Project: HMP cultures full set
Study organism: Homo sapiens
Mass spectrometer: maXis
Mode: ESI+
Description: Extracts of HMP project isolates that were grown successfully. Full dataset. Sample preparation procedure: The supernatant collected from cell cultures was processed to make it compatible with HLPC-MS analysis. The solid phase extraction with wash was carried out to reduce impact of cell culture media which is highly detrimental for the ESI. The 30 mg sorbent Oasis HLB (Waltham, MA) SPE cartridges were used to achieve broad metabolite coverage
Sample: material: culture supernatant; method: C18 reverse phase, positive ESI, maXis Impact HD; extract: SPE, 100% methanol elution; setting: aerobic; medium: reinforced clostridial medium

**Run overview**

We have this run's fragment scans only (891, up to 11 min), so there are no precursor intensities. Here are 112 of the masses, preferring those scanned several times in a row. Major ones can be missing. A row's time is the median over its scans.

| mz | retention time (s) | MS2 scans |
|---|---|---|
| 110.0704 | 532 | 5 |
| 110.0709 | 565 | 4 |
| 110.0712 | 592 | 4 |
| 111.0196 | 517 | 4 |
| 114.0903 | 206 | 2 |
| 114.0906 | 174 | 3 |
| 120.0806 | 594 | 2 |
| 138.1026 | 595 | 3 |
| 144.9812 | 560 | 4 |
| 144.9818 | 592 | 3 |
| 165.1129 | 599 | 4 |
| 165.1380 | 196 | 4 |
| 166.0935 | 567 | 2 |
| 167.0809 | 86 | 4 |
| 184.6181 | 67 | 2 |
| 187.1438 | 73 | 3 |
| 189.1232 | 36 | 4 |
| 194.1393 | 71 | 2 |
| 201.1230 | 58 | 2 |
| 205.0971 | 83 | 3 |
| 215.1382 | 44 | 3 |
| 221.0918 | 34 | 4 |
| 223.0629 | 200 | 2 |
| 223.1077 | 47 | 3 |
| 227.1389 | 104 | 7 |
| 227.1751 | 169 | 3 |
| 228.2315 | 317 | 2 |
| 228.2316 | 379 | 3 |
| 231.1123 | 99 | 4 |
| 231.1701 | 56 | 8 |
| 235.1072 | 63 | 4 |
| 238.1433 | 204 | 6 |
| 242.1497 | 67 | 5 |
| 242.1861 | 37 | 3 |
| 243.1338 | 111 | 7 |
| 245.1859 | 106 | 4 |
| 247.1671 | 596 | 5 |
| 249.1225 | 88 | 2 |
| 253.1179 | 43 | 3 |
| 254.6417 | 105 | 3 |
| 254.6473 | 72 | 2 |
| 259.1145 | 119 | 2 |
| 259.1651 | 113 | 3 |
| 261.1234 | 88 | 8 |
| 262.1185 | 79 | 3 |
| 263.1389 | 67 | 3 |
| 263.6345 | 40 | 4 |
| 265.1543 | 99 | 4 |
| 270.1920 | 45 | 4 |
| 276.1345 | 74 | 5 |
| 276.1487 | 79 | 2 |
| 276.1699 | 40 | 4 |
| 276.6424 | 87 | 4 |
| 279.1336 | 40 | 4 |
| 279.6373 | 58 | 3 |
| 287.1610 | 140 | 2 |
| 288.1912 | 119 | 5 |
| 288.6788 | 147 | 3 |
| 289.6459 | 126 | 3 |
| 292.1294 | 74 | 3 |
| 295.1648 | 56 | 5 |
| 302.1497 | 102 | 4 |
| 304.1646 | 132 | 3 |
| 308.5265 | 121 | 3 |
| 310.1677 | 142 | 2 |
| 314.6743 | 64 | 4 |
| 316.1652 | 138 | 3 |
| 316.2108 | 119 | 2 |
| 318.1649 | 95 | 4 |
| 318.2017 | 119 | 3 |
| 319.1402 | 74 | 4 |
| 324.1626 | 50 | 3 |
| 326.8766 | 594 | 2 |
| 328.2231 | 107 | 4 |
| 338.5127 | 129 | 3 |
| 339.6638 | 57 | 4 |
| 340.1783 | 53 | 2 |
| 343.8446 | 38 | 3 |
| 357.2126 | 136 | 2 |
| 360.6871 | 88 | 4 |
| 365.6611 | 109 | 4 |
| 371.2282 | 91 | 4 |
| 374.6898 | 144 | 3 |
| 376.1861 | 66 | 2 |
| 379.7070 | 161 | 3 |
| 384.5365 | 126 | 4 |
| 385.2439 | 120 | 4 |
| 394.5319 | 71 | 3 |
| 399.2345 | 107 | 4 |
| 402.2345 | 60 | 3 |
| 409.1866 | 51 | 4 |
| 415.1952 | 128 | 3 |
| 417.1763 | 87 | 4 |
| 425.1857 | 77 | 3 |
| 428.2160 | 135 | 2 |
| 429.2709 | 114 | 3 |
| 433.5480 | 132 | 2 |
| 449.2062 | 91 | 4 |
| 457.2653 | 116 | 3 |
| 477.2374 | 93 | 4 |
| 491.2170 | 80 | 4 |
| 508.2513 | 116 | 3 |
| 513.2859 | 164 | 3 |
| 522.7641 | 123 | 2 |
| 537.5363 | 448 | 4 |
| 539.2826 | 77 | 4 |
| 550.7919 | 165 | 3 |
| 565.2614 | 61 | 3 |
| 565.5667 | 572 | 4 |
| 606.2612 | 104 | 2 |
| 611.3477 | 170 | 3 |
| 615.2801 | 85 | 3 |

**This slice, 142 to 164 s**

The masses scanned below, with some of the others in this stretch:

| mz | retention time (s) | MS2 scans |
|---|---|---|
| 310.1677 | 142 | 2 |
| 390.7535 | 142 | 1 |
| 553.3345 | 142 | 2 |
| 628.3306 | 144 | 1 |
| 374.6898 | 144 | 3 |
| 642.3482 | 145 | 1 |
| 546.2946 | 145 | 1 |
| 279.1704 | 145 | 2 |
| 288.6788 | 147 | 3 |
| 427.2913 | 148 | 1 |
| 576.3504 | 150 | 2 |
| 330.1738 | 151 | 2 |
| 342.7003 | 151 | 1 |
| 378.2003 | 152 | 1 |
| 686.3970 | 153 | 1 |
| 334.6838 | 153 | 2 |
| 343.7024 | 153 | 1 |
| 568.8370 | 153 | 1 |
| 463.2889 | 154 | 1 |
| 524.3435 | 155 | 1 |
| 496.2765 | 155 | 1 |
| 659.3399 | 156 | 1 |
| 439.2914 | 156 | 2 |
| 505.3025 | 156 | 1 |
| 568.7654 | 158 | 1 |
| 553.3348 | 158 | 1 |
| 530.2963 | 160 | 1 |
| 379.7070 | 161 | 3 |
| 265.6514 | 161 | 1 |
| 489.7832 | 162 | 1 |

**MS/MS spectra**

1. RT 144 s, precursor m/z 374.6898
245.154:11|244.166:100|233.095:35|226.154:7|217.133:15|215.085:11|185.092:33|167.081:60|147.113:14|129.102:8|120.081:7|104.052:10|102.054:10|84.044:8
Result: Low-mass fragments fit 102.054 C4H8NO2+, 84.044 C4H6NO+. No formula scored well. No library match.

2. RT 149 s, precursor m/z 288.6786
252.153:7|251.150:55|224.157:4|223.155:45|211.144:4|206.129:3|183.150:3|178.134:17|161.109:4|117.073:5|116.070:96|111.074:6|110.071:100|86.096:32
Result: Low-mass fragments fit 86.096 C5H12N+. Commonly read as 86.096 (leucine or isoleucine immonium), though other structures fit. No formula scored well. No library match.

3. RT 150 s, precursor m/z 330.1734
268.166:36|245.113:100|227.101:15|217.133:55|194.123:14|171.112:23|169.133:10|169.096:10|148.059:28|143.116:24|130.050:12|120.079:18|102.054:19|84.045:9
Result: Low-mass fragments fit 130.050 C5H8NO3+, 102.054 C4H8NO2+, 84.045 C4H6NO+. No formula scored well. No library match.

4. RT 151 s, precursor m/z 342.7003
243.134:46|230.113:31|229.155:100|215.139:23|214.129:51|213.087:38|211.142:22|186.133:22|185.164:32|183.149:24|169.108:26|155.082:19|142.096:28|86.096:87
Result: Low-mass fragments fit 86.096 C5H12N+. Commonly read as 86.096 (leucine or isoleucine immonium), though other structures fit. No formula scored well. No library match.

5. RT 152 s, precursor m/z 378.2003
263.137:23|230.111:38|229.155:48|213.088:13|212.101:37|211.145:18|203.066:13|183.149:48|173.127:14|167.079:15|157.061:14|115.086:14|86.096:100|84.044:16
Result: Ion formula probably C19H28N3O5+. The call may need more than this one scan.
Peak formulas, by exact mass:
263.137 C14H19N2O3+
230.111 C9H16N3O4+
229.155 C11H21N2O3+
212.101 C9H14N3O3+
211.145 C16H19+
203.066 C7H11N2O5+
183.149 C10H19N2O+
173.127 C8H17N2O2+
167.079 C8H11N2O2+
157.061 C6H9N2O3+
115.086 C5H11N2O+
86.096 C5H12N+
84.044 C4H6NO+
Possible structures for C19H27N3O5 [M+H]+ (probability):
0.33 Tyr-Pro-Val, CC(C)C(NC(=O)C1CCCN1C(=O)C(N)Cc1ccc(O)cc1)C(=O)O
0.67 none of these

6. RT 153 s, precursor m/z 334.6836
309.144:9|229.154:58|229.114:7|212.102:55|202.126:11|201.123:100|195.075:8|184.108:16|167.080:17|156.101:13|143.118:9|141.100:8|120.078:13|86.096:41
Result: Low-mass fragments fit 86.096 C5H12N+. Commonly read as 86.096 (leucine or isoleucine immonium), though other structures fit. No formula scored well. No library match.

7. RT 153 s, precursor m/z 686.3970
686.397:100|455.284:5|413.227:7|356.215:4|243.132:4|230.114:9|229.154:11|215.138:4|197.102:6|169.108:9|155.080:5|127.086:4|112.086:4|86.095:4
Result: Tentatively CCC(C)C(NC(=O)C1CCCN1C(=O)C(Cc1ccccc1)NC(=O)C1CCCN1C(=O)CNC(=O)C(N)CCCNC(=N)N)C(=O)O or a related isomer (C33H51N9O7, [M+H]+). Class: Polypeptides.
Peak formulas, by exact mass:
686.397 precursor
229.154 C11H21N2O3+
215.138 C10H19N2O3+
169.108 C7H13N4O+
155.080 C7H11N2O2+
127.086 C6H11N2O+
112.086 C5H10N3+
86.095 C5H12N+

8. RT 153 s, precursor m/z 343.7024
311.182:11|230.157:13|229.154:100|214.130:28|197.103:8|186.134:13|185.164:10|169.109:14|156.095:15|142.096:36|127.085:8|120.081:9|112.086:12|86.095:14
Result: Low-mass fragments fit 86.095 C5H12N+. No formula scored well. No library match.

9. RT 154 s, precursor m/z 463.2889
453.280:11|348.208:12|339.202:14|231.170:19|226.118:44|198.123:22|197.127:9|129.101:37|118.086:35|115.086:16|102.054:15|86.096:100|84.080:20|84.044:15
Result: Low-mass fragments fit 118.086 C5H12NO2+, 115.086 C5H11N2O+, 102.054 C4H8NO2+, 86.096 C5H12N+, 84.080 C5H10N+, 84.044 C4H6NO+. Commonly read as 86.096 (leucine or isoleucine immonium), 84.080 (lysine or pipecolate immonium), though other structures fit. No formula scored well. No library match.

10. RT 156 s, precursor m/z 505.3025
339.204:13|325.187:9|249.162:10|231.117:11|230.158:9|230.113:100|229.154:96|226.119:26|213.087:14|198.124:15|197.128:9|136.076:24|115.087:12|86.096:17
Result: Ion formula probably C26H41N4O6+.
Peak formulas, by exact mass:
339.204 C21H27N2O2+
249.162 C19H21+
229.154 C11H21N2O3+
213.087 C9H13N2O4+
197.128 C10H17N2O2+
136.076 C8H10NO+
115.087 C5H11N2O+
86.096 C5H12N+

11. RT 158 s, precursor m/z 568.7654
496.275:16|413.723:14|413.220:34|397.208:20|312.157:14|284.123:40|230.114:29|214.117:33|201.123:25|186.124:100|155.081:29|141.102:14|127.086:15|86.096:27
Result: Low-mass fragments fit 141.102 C7H13N2O+, 86.096 C5H12N+. Commonly read as 86.096 (leucine or isoleucine immonium), though other structures fit. No formula scored well. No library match.

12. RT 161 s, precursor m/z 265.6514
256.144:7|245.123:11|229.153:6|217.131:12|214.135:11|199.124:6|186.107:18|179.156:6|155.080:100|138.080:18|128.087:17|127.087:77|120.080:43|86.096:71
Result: No formula scored well. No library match.

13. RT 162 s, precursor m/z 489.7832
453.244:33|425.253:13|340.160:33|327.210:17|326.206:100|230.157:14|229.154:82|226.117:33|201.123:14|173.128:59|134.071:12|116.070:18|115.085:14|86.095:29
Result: Low-mass fragments fit 116.070 C5H10NO2+, 115.085 C5H11N2O+, 86.095 C5H12N+. Commonly read as 86.095 (leucine or isoleucine immonium), though other structures fit. No formula scored well. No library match.

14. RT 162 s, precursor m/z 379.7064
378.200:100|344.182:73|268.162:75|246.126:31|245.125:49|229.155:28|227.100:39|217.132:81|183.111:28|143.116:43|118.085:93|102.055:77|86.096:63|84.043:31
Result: Low-mass fragments fit 118.085 C5H12NO2+, 102.055 C4H8NO2+, 86.096 C5H12N+. Commonly read as 86.096 (leucine or isoleucine immonium), though other structures fit. No formula scored well. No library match.

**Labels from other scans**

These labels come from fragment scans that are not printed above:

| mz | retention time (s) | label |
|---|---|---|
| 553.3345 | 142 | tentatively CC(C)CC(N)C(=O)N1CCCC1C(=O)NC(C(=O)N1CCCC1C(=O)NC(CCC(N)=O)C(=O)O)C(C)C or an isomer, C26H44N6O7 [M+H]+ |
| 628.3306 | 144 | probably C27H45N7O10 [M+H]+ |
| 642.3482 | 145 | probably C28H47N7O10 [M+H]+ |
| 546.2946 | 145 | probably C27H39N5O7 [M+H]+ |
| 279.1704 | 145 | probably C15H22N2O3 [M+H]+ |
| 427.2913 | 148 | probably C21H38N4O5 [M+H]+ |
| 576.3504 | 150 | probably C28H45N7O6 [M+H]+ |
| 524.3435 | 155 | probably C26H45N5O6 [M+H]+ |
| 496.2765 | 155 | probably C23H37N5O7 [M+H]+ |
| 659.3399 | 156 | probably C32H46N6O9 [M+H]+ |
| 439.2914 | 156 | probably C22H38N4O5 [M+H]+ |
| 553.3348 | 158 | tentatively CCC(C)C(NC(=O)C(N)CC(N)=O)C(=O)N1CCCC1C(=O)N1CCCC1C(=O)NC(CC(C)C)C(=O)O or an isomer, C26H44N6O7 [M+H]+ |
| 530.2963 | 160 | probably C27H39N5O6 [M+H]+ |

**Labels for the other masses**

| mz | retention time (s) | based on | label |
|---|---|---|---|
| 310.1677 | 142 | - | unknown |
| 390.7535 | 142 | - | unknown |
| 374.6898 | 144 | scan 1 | unknown |
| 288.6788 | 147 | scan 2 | unknown |
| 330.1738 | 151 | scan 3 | unknown |
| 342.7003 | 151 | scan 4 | unknown |
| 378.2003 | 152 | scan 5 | tentatively C19H28N3O5+ |
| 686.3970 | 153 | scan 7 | tentatively CCC(C)C(NC(=O)C1CCCN1C(=O)C(Cc1ccccc1)NC(=O)C1CCCN1C(=O)CNC(=O)C(N)CCCNC(=N)N)C(=O)O or an isomer, C33H51N9O7 [M+H]+ |
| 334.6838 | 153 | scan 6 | unknown |
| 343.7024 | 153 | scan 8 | unknown |
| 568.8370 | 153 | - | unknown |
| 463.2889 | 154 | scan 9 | unknown |
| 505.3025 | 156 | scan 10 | tentatively C26H41N4O6+ |
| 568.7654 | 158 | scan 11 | unknown |
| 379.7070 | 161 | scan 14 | unknown |
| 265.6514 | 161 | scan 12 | unknown |
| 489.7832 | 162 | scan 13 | unknown |